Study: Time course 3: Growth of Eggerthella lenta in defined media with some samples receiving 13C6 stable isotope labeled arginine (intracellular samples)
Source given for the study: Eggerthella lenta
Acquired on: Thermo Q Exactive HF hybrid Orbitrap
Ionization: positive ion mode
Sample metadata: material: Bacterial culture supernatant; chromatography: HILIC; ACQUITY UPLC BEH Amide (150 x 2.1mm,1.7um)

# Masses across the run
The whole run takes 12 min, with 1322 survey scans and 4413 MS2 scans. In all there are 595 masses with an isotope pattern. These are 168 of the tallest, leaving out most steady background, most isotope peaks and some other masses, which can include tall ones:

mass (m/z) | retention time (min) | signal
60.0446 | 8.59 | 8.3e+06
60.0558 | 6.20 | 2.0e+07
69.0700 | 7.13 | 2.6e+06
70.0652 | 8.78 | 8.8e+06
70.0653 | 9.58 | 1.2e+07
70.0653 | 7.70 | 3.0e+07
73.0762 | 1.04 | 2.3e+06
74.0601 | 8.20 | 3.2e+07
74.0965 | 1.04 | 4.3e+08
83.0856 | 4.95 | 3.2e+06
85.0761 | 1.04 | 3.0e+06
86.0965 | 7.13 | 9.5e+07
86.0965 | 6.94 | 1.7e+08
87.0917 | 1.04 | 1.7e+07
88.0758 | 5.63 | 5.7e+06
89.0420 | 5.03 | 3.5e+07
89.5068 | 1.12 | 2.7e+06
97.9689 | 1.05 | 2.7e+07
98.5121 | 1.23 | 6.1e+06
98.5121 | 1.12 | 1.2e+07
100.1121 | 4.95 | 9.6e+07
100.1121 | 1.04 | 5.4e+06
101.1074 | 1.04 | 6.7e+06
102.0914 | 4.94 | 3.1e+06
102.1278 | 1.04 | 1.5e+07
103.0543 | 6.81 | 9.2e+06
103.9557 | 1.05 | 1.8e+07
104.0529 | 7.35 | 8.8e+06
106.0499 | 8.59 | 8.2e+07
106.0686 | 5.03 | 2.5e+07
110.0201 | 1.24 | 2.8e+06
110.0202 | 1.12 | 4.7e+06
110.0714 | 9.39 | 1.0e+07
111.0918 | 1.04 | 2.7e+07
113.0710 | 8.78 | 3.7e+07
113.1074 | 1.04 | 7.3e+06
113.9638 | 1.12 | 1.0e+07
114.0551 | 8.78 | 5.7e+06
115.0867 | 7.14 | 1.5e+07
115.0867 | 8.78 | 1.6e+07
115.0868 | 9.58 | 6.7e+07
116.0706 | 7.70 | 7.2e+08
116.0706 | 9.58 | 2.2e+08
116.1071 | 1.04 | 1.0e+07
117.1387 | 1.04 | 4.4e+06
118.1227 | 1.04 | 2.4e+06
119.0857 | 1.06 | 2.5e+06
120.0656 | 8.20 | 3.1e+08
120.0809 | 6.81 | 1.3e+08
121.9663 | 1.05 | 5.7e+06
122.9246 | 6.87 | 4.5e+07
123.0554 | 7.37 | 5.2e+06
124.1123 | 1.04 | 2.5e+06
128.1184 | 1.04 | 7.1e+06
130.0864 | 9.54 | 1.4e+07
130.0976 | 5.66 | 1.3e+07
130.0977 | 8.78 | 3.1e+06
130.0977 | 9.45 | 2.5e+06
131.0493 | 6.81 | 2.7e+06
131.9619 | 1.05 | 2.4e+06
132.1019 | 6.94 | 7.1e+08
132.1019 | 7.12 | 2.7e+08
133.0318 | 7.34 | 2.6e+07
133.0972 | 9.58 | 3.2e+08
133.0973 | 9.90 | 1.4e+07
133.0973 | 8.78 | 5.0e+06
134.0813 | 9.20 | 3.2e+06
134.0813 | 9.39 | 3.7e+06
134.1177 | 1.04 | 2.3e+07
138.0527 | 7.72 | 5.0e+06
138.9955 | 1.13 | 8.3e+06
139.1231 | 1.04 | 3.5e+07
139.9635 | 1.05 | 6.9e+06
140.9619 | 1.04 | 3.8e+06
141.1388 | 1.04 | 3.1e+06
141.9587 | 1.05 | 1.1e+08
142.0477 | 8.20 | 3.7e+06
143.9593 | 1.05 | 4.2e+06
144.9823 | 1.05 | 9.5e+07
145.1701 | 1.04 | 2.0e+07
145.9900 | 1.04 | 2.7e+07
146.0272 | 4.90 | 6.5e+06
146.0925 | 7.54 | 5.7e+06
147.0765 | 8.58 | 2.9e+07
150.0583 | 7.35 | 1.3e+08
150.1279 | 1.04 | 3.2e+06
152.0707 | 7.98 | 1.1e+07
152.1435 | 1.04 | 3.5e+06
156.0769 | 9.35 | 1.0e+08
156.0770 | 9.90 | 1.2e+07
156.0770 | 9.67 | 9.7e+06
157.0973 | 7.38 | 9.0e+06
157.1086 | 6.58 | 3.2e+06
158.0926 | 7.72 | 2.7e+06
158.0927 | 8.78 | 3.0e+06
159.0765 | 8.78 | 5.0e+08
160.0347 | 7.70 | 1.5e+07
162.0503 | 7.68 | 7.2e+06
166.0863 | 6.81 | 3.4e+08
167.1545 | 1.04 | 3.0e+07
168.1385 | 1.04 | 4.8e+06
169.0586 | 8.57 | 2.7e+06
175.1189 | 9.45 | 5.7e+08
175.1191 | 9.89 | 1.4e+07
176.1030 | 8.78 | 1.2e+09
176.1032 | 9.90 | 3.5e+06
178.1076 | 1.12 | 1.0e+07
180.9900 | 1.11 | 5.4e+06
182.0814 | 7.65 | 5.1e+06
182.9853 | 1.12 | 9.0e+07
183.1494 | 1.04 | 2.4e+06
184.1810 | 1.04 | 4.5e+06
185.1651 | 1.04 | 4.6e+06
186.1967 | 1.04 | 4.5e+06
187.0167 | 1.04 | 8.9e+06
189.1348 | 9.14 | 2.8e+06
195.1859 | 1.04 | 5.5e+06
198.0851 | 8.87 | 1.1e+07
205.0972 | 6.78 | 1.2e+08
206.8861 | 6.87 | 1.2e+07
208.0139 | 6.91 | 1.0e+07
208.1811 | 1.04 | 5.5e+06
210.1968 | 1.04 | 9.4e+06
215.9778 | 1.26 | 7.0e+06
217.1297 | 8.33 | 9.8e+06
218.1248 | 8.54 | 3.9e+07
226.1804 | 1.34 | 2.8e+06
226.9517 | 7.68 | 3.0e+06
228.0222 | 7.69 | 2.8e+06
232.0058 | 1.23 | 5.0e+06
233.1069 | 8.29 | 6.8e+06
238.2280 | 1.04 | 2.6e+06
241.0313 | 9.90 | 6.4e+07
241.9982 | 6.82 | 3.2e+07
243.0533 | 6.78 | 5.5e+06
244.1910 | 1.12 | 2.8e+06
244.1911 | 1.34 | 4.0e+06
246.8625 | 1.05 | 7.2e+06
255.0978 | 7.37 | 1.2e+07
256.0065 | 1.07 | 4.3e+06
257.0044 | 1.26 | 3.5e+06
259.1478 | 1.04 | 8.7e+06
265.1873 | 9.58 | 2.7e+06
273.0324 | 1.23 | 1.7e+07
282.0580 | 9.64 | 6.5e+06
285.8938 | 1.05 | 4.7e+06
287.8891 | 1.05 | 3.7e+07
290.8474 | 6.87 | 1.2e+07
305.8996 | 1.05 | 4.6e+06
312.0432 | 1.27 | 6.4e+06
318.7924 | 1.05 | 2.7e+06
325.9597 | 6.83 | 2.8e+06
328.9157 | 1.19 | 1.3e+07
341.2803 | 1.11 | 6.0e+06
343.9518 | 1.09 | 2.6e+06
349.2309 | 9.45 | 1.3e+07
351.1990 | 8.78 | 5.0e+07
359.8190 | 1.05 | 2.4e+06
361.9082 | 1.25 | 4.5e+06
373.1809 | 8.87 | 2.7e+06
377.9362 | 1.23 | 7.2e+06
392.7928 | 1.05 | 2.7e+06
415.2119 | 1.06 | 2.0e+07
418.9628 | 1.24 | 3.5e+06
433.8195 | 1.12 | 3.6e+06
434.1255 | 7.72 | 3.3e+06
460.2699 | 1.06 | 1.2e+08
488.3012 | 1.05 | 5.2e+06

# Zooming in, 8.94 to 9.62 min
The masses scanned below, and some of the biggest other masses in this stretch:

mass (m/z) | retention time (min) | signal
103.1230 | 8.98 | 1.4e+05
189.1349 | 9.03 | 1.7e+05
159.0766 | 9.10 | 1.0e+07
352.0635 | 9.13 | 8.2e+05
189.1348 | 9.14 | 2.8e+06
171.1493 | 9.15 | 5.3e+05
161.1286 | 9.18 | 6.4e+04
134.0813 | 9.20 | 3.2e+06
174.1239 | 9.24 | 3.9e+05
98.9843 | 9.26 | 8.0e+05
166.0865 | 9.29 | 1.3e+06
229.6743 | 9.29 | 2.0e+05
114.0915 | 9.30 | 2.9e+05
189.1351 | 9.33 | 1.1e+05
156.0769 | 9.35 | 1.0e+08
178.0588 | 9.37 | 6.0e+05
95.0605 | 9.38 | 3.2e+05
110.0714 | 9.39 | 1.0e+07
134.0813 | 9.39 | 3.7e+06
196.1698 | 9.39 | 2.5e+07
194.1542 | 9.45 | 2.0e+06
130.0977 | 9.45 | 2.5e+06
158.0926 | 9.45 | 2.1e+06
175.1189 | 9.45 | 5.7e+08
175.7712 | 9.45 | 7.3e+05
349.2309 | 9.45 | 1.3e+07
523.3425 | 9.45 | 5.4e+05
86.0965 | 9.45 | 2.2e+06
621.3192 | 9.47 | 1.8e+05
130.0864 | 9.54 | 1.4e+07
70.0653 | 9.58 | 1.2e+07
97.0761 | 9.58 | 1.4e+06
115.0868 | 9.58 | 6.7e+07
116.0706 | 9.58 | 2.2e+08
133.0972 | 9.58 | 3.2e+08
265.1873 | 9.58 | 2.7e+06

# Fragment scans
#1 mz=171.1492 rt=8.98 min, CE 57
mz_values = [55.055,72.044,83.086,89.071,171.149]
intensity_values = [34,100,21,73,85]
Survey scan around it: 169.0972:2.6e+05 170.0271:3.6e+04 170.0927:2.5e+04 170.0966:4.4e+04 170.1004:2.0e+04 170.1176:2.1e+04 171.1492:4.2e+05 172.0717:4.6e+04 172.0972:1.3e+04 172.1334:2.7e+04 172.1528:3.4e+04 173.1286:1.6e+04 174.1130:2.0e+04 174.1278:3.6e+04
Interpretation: C9H19N2O+; most likely C9H18N2O as [M+H]+. No structure assigned. Confidence 0.90.
Structure candidates for C9H18N2O [M+H]+, most likely first: 3-Cyclohexyl-1,1-dimethylurea, CN(C)C(=O)NC1CCCCC1, p=28% | something else, p=72%
Peak formulas, by exact mass: 171.149 C9H19N2O+ (precursor) | 89.071 C3H9N2O+ (loss of C6H10) | 83.086 C6H11+ (loss of C3H8N2O) | 72.044 C3H6NO+ (loss of C6H13N) | 55.055 C4H7+ (loss of C5H12N2O)

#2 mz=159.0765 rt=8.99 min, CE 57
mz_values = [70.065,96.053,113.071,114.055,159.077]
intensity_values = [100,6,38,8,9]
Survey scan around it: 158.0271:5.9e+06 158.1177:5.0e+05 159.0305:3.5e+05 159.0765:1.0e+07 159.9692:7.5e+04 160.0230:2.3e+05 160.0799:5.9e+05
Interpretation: Ion formula C6H11N2O3+; adduct and structure open. Confidence 1.00.
Peak formulas, by exact mass: 159.077 C6H11N2O3+ (precursor) | 114.055 C5H8NO2+ (loss of CH3NO) | 113.071 C5H9N2O+ (loss of CH2O2) | 70.065 C4H8N+ (loss of C2H3NO3)

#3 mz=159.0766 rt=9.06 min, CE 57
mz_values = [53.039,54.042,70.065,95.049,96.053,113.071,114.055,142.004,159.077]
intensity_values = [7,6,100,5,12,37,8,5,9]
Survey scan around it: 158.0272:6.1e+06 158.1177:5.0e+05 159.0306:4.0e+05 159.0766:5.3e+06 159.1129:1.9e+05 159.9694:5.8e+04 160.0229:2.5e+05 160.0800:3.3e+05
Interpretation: Ion formula C6H11N2O3+; adduct and structure open. Confidence 1.00. Likely class: Carboxylic acids and derivatives.
Peak formulas, by exact mass: 159.077 C6H11N2O3+ (precursor) | 114.055 C5H8NO2+ (loss of CH3NO) | 113.071 C5H9N2O+ (loss of CH2O2) | 70.065 C4H8N+ (loss of C2H3NO3) | 53.039 C4H5+ (loss of C2H6N2O3)

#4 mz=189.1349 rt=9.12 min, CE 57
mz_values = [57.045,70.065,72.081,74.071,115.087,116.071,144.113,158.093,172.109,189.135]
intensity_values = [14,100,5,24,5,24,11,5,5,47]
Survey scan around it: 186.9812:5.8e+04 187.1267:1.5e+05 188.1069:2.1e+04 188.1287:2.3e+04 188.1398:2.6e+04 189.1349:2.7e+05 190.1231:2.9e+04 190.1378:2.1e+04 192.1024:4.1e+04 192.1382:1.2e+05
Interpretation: C7H17N4O2+; most likely C7H16N4O2 as [M+H]+. No structure assigned. Confidence 0.99.
Structure candidates for C7H16N4O2 [M+H]+, most likely first: N(5)-methyl-arginine, CN(CCCC(N)C(=O)O)C(=N)N, p=11% | something else, p=89%
Peak formulas, by exact mass: 189.135 C7H17N4O2+ (precursor) | 172.109 C7H14N3O2+ (loss of NH3) | 158.093 C6H12N3O2+ (loss of CH5N) | 144.113 C6H14N3O+ (loss of CH3NO) | 116.071 C5H10NO2+ (loss of C2H7N3) | 115.087 C5H11N2O+ (loss of C2H6N2O) | 72.081 C4H10N+ (loss of C3H7N3O2) | 70.065 C4H8N+ (loss of C3H9N3O2) | 57.045 C2H5N2+ (loss of C5H12N2O2)

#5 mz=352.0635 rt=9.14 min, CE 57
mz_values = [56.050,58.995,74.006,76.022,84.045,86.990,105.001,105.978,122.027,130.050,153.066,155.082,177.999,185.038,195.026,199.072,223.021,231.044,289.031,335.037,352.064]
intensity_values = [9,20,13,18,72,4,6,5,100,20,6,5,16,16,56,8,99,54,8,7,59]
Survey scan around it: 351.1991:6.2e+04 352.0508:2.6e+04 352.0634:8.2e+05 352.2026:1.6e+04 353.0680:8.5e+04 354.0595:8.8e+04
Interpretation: Ion formula C11H18N3O6S2+; adduct and structure open. Confidence 0.99.
Structure candidates, most likely first: NC(CCC(=O)NC(CSSCC(N)C(=O)O)C(=O)O)C(=O)O as [M+H-H2O]+, p=19% | NC(CCC(=O)NC1CSSCC(C(=O)O)NC1=O)C(=O)O as [M+H]+, p=8% | something else, p=73%
Peak formulas, by exact mass: 352.064 C11H18N3O6S2+ (precursor) | 335.037 C11H15N2O6S2+ (loss of NH3) | 289.031 C10H13N2O4S2+ (loss of CH5NO2) | 231.044 C8H11N2O4S+ (loss of C3H7NO2S) | 223.021 C6H11N2O3S2+ (loss of C5H7NO3) | 199.072 C8H11N2O4+ (loss of C3H7NO2S2) | 195.026 C5H11N2O2S2+ (loss of C6H7NO4) | 185.038 C7H9N2O2S+ (loss of C4H9NO4S) | 177.999 C5H8NO2S2+ (loss of C6H10N2O4) | 155.082 C7H11N2O2+ (loss of C4H7NO4S2) | 153.066 C7H9N2O2+ (loss of C4H9NO4S2) | 130.050 C5H8NO3+ | 122.027 C3H8NO2S+ | 105.001 C3H5O2S+ | 86.990 C3H3OS+ | 84.045 C4H6NO+ | 76.022 C2H6NS+ | 74.006 C2H4NS+ | 58.995 C2H3S+ | 56.050 C3H6N+

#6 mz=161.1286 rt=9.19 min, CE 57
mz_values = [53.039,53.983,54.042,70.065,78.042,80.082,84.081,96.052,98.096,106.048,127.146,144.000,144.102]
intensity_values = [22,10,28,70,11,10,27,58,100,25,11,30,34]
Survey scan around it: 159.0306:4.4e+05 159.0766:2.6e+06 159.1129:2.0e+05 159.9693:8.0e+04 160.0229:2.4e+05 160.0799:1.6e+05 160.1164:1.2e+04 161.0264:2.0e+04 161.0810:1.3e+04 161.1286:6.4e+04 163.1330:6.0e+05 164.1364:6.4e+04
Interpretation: Ion formula C7H17N2O2+; adduct and structure open. Confidence 1.00. Likely class: Carboxylic acids and derivatives.
Peak formulas, by exact mass: 144.102 C7H14NO2+ (loss of NH3) | 98.096 C6H12N+ (loss of CH5NO2) | 84.081 C5H10N+ (loss of C2H7NO2) | 70.065 C4H8N+ (loss of C3H9NO2) | 53.039 C4H5+

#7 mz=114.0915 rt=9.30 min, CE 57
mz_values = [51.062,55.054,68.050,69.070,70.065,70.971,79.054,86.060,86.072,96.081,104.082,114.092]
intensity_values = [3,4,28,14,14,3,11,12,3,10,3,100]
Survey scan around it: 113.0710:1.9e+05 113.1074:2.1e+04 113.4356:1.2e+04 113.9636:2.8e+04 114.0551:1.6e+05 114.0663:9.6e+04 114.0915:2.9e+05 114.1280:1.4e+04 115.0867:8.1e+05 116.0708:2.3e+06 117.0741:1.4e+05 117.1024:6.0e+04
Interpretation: Ion formula C6H12NO+; adduct and structure open. Confidence 1.00. The spectrum may be mixed.
Structure candidates, most likely first: Aminocaproic acid, NCCCCCC(=O)O as [M+H-H2O]+, p=28% | Caprolactam, OC1=NCCCCC1 as [M+H]+, p=17% | Leucine, CC(C)CC(N)C(=O)O as [M+H-H2O]+, p=3% | something else, p=52%
Peak formulas, by exact mass: 114.092 C6H12NO+ (precursor) | 96.081 C6H10N+ (loss of H2O) | 86.060 C4H8NO+ (loss of C2H4) | 79.054 C6H7+ (loss of H2O + NH3) | 70.065 C4H8N+ (loss of C2H4O) | 69.070 C5H9+ (loss of CH3NO) | 68.050 C4H6N+ (loss of C2H6O) | 55.054 C4H7+ (loss of C2H5NO)

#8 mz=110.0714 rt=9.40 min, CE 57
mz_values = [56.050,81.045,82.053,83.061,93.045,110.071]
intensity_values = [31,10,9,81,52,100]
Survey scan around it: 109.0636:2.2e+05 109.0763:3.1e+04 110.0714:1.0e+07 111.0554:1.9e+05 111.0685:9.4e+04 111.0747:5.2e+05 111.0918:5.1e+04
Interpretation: Ion formula C5H8N3+; adduct and structure open. May be an in-source fragment. Confidence 1.00.
Peak formulas, by exact mass: 110.071 C5H8N3+ (precursor) | 93.045 C5H5N2+ (loss of NH3) | 83.061 C4H7N2+ (loss of HCN) | 81.045 C4H5N2+ (loss of CH3N) | 56.050 C3H6N+ (loss of C2H2N2)

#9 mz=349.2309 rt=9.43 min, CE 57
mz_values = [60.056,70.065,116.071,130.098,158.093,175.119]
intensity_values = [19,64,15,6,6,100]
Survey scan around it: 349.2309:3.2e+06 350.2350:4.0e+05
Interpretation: Ion formula C12H29N8O4+; adduct and structure open. Confidence 0.99. Likely class: Carboxylic acids and derivatives.
Peak formulas, by exact mass: 175.119 C6H15N4O2+ (loss of C6H14N4O2) | 158.093 C6H12N3O2+ (loss of C6H17N5O2) | 130.098 C5H12N3O+ | 116.071 C5H10NO2+ | 70.065 C4H8N+

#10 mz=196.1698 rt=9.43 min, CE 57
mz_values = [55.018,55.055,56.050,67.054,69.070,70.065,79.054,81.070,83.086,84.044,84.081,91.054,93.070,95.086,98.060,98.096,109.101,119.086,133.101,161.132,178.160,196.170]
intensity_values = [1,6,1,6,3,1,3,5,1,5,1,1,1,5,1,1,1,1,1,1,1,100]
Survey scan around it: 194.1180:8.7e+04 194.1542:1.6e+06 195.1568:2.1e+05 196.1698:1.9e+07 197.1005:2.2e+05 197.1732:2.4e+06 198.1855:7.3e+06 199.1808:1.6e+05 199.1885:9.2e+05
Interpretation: C12H22NO+; most likely C12H21NO as [M+H]+. No structure assigned. Confidence 0.74.
Structure candidates for C12H21NO [M+H]+, most likely first: 5-[(E)-oct-1-enyl]pyrrolidin-2-one, CCCCCCC=CC1CCC(=O)N1, p=16% | something else, p=84%
Peak formulas, by exact mass: 196.170 C12H22NO+ (precursor) | 178.160 C12H20N+ (loss of H2O) | 161.132 C12H17+ (loss of H2O + NH3) | 133.101 C10H13+ | 119.086 C9H11+ | 109.101 C8H13+ (loss of C4H9NO) | 98.096 C6H12N+ (loss of C6H10O) | 98.060 C5H8NO+ (loss of C7H14) | 95.086 C7H11+ (loss of C5H11NO) | 93.070 C7H9+ (loss of C5H13NO) | 91.054 C7H7+ | 84.081 C5H10N+ (loss of C7H12O) | 84.044 C4H6NO+ (loss of C8H16) | 83.086 C6H11+ (loss of C6H11NO) | 81.070 C6H9+ (loss of C6H13NO) | 79.054 C6H7+ (loss of C6H15NO) | 70.065 C4H8N+ (loss of C8H14O) | 69.070 C5H9+ (loss of C7H13NO) | 67.054 C5H7+ (loss of C7H15NO) | 56.050 C3H6N+ (loss of C9H16O) | 55.055 C4H7+ (loss of C8H15NO) | 55.018 C3H3O+ (loss of C9H19N)

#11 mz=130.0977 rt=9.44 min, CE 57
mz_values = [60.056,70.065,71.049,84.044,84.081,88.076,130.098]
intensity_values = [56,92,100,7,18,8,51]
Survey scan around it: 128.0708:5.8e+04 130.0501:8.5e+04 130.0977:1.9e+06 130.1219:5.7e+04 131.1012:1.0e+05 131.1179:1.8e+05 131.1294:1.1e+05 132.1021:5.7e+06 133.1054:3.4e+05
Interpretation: Ion formula C5H12N3O+; adduct and structure open. May be an in-source fragment. Confidence 1.00.
Peak formulas, by exact mass: 130.098 C5H12N3O+ (precursor) | 88.076 C4H10NO+ (loss of CH2N2) | 84.044 C4H6NO+ (loss of CH6N2) | 71.049 C4H7O+ (loss of CH5N3) | 70.065 C4H8N+ (loss of CH4N2O)

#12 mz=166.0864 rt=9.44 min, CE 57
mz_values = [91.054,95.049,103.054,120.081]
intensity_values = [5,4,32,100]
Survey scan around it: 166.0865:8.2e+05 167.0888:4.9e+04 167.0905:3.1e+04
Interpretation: [M+H]+ of Phenylalanine (C9H11NO2); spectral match. NC(Cc1ccccc1)C(=O)O Regioisomers cannot be ruled out by MS2.
Peak formulas, by exact mass: 120.081 C8H10N+ phenylalanine immonium | 103.054 C8H7+ (loss of CH5NO2) | 95.049 C6H7O+ (loss of C3H5NO) | 91.054 C7H7+ benzyl/tropylium

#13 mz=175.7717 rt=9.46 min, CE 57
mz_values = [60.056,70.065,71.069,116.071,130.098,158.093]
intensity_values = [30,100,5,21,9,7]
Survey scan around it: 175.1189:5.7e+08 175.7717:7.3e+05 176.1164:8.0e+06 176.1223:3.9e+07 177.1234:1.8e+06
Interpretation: No formula scored well. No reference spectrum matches. The spectrum may be mixed.

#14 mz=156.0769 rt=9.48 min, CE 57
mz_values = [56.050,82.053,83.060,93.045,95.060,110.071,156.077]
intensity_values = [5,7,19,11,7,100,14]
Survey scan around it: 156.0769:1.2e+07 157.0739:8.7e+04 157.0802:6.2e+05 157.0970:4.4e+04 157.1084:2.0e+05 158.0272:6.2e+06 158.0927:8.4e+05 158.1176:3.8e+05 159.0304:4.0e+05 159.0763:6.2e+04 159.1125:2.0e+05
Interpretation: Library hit: histidine; C6H9N3O2; [M+H]+; NC(Cc1cnc[nH]1)C(=O)O.
Peak formulas, by exact mass: 156.077 C6H10N3O2+ (precursor) | 110.071 C5H8N3+ histidine immonium | 95.060 C5H7N2+ (loss of CH3NO2) | 93.045 C5H5N2+ (loss of CH5NO2) | 83.060 C4H7N2+ from *Cc1cnc[nH]1 | 56.050 C3H6N+ (loss of C3H4N2O2)

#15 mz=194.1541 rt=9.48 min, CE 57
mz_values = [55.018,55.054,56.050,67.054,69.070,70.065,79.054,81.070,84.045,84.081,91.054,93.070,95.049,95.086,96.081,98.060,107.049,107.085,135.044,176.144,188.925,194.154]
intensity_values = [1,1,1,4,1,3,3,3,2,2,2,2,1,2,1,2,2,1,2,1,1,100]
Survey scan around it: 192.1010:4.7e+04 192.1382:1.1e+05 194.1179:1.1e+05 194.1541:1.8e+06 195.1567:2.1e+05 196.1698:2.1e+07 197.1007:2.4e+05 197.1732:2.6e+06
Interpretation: C12H20NO+; most likely C12H19NO as [M+H]+. No structure assigned. Confidence 0.86.
Structure candidates for C12H19NO [M+H]+, most likely first: 1-azatricyclo[7.3.1.05,13]tridecan-2-one, O=C1CCC2CCCC3CCCN1C32, p=15% | 4-methyl-9-azatricyclo[7.3.0.03,5]dodecan-8-one, CC1C2CCC(=O)N3CCCC3CC12, p=6% | C=CCC1CCCC(=O)N2CCCC12, p=5% | something else, p=74%
Peak formulas, by exact mass: 194.154 C12H20NO+ (precursor) | 176.144 C12H18N+ (loss of H2O) | 107.085 C8H11+ (loss of C4H9NO) | 107.049 C7H7O+ (loss of C5H13N) | 98.060 C5H8NO+ (loss of C7H12) | 96.081 C6H10N+ (loss of C6H10O) | 95.086 C7H11+ (loss of C5H9NO) | 95.049 C6H7O+ (loss of C6H13N) | 93.070 C7H9+ (loss of C5H11NO) | 91.054 C7H7+ (loss of C5H13NO) | 84.081 C5H10N+ (loss of C7H10O) | 84.045 C4H6NO+ (loss of C8H14) | 81.070 C6H9+ (loss of C6H11NO) | 79.054 C6H7+ (loss of C6H13NO) | 70.065 C4H8N+ (loss of C8H12O) | 69.070 C5H9+ (loss of C7H11NO) | 67.054 C5H7+ (loss of C7H13NO) | 56.050 C3H6N+ (loss of C9H14O) | 55.054 C4H7+ (loss of C8H13NO) | 55.018 C3H3O+ (loss of C9H17N)

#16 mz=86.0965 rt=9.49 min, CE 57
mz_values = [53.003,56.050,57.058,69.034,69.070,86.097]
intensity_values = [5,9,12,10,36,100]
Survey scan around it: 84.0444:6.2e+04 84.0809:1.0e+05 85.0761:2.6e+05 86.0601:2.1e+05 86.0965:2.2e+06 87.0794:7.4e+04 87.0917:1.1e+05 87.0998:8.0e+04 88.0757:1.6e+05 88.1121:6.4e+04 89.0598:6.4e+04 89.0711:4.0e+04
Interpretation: Tentative composition C5H12N+. Confidence 0.88.
Peak formulas, by exact mass: 86.097 C5H12N+ (precursor) | 69.070 C5H9+ (loss of NH3) | 56.050 C3H6N+ (loss of C2H6)

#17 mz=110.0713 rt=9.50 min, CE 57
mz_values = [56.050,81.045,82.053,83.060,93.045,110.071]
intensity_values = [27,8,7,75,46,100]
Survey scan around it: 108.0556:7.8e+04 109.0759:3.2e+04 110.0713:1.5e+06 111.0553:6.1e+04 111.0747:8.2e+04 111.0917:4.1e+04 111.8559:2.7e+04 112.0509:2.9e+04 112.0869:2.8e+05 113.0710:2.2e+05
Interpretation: Ion formula C5H8N3+; adduct and structure open. May be an in-source fragment. Confidence 1.00.
Peak formulas, by exact mass: 110.071 C5H8N3+ (precursor) | 93.045 C5H5N2+ (loss of NH3) | 83.060 C4H7N2+ (loss of HCN) | 81.045 C4H5N2+ (loss of CH3N) | 56.050 C3H6N+ (loss of C2H2N2)

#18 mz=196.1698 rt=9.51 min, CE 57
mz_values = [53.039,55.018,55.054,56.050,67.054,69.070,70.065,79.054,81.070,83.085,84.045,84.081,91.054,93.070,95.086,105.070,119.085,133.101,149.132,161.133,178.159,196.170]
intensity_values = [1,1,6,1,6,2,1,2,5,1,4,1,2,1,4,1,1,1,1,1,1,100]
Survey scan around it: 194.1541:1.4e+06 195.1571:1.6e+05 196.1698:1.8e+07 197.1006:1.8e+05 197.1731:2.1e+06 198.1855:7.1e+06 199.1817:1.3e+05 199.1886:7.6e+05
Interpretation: C12H22NO+; most likely C12H21NO as [M+H]+. No structure assigned. Confidence 0.75.
Structure candidates for C12H21NO [M+H]+, most likely first: 5-[(E)-oct-1-enyl]pyrrolidin-2-one, CCCCCCC=CC1CCC(=O)N1, p=16% | something else, p=84%
Peak formulas, by exact mass: 196.170 C12H22NO+ (precursor) | 178.159 C12H20N+ (loss of H2O) | 161.133 C12H17+ (loss of H2O + NH3) | 149.132 C11H17+ (loss of CH5NO) | 133.101 C10H13+ | 119.085 C9H11+ | 105.070 C8H9+ | 95.086 C7H11+ (loss of C5H11NO) | 93.070 C7H9+ (loss of C5H13NO) | 91.054 C7H7+ | 84.081 C5H10N+ (loss of C7H12O) | 84.045 C4H6NO+ (loss of C8H16) | 83.085 C6H11+ (loss of C6H11NO) | 81.070 C6H9+ (loss of C6H13NO) | 79.054 C6H7+ (loss of C6H15NO) | 70.065 C4H8N+ (loss of C8H14O) | 69.070 C5H9+ (loss of C7H13NO) | 67.054 C5H7+ (loss of C7H15NO) | 56.050 C3H6N+ (loss of C9H16O) | 55.054 C4H7+ (loss of C8H15NO) | 55.018 C3H3O+ (loss of C9H19N) | 53.039 C4H5+ (loss of C8H17NO)

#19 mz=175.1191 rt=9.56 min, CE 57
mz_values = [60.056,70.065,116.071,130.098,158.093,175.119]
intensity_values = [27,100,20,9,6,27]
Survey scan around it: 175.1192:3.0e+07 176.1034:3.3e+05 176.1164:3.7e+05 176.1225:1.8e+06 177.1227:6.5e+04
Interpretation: Putatively Arginine (C6H14N4O2, [M+H]+): N=C(N)NCCCC(N)C(=O)O.
Peak formulas, by exact mass: 175.119 C6H15N4O2+ (precursor) | 158.093 C6H12N3O2+ (loss of NH3) | 130.098 C5H12N3O+ (loss of CH3NO) | 116.071 C5H10NO2+ from *CCCC(N)C(=O)O | 70.065 C4H8N+ (loss of C2H7N3O2)

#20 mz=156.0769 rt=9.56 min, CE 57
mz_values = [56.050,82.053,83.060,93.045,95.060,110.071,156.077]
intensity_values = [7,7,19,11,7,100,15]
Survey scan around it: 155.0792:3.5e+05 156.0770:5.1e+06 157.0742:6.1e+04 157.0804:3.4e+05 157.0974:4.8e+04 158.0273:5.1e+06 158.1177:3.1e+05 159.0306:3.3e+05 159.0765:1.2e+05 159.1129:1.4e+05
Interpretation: Level 2: histidine | C6H9N3O2 | [M+H]+ | NC(Cc1cnc[nH]1)C(=O)O. (Carboxylic acids and derivatives).
Peak formulas, by exact mass: 156.077 C6H10N3O2+ (precursor) | 110.071 C5H8N3+ histidine immonium | 95.060 C5H7N2+ (loss of CH3NO2) | 93.045 C5H5N2+ (loss of CH5NO2) | 83.060 C4H7N2+ from *Cc1cnc[nH]1 | 56.050 C3H6N+ (loss of C3H4N2O2)

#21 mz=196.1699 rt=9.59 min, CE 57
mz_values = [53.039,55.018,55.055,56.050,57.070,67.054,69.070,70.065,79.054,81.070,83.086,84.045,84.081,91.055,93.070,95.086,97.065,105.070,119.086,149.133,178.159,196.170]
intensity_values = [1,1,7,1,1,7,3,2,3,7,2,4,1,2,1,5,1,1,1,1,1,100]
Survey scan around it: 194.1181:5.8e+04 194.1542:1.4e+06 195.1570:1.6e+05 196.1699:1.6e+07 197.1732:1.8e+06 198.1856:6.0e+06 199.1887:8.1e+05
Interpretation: C12H22NO+; most likely C12H21NO as [M+H]+. No structure assigned. Confidence 0.75.
Structure candidates for C12H21NO [M+H]+, most likely first: 5-[(E)-oct-1-enyl]pyrrolidin-2-one, CCCCCCC=CC1CCC(=O)N1, p=16% | something else, p=84%
Peak formulas, by exact mass: 196.170 C12H22NO+ (precursor) | 178.159 C12H20N+ (loss of H2O) | 149.133 C11H17+ (loss of CH5NO) | 119.086 C9H11+ | 105.070 C8H9+ | 97.065 C6H9O+ (loss of C6H13N) | 95.086 C7H11+ (loss of C5H11NO) | 93.070 C7H9+ (loss of C5H13NO) | 91.055 C7H7+ | 84.081 C5H10N+ (loss of C7H12O) | 84.045 C4H6NO+ (loss of C8H16) | 83.086 C6H11+ (loss of C6H11NO) | 81.070 C6H9+ (loss of C6H13NO) | 79.054 C6H7+ (loss of C6H15NO) | 70.065 C4H8N+ (loss of C8H14O) | 69.070 C5H9+ (loss of C7H13NO) | 67.054 C5H7+ (loss of C7H15NO) | 57.070 C4H9+ (loss of C8H13NO) | 56.050 C3H6N+ (loss of C9H16O) | 55.055 C4H7+ (loss of C8H15NO) | 55.018 C3H3O+ (loss of C9H19N) | 53.039 C4H5+ (loss of C8H17NO)

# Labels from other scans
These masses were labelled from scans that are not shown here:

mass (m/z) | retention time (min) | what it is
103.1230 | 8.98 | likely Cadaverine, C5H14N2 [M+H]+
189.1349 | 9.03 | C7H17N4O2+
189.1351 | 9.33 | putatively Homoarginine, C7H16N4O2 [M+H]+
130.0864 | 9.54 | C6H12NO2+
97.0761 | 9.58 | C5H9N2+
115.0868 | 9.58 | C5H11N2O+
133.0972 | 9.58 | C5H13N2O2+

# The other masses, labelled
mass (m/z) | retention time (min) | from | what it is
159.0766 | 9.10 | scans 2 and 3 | C6H11N2O3+
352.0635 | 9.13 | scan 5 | C11H18N3O6S2+
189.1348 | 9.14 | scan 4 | probably C7H16N4O2 [M+H]+
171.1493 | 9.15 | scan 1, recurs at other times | probably C9H18N2O [M+H]+ (perhaps background, or a peak's tail)
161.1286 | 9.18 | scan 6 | C7H17N2O2+
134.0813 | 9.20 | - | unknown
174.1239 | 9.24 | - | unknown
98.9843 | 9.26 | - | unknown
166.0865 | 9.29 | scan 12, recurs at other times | putatively Phenylalanine, C9H11NO2 [M+H]+ (perhaps background, or a peak's tail)
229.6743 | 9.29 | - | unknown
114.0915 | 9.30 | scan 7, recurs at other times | C6H12NO+ (the spectrum may be mixed) (perhaps background, or a peak's tail)
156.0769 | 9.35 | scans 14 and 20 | putatively histidine, C6H9N3O2 [M+H]+
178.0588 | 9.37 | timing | probably [M+Na]+ of the molecule that gives 156.0769 (putatively histidine)
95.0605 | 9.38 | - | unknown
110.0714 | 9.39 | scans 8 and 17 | C5H8N3+
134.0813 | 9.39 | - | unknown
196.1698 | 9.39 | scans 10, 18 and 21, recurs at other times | probably C12H21NO [M+H]+ (perhaps background, or a peak's tail)
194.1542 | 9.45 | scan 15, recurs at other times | probably C12H19NO [M+H]+ (perhaps background, or a peak's tail)
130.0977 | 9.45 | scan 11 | C5H12N3O+
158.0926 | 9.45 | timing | probably [M+H-NH3]+ of the molecule that gives 175.1189 (putatively Arginine)
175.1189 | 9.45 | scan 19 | putatively Arginine, C6H14N4O2 [M+H]+
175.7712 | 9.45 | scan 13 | unknown
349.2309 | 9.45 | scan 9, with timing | probably [2M+H]+ of the molecule that gives 175.1189 (putatively Arginine)
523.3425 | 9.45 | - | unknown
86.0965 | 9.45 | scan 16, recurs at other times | tentatively C5H12N+ (perhaps background, or a peak's tail)
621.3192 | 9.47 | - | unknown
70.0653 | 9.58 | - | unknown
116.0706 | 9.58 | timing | probably [M+H-NH3]+ of the molecule that gives 133.0972 (C5H12N2O2)
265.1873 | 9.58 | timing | probably [2M+H]+ of the molecule that gives 133.0972 (C5H12N2O2)

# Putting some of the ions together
- At 9.35 min, 2 masses probably come from one molecule, putatively histidine (C6H9N3O2): 156.0769 [M+H]+ and 178.0588 [M+Na]+.
- At 9.45 min, 3 masses probably come from one molecule, putatively Arginine (C6H14N4O2): 175.1189 [M+H]+, 349.2309 [2M+H]+ and 158.0926 [M+H-NH3]+.
- At 9.58 min, 3 masses probably come from one molecule, C5H12N2O2: 133.0972 [M+H]+, 265.1873 [2M+H]+ and 116.0706 [M+H-NH3]+.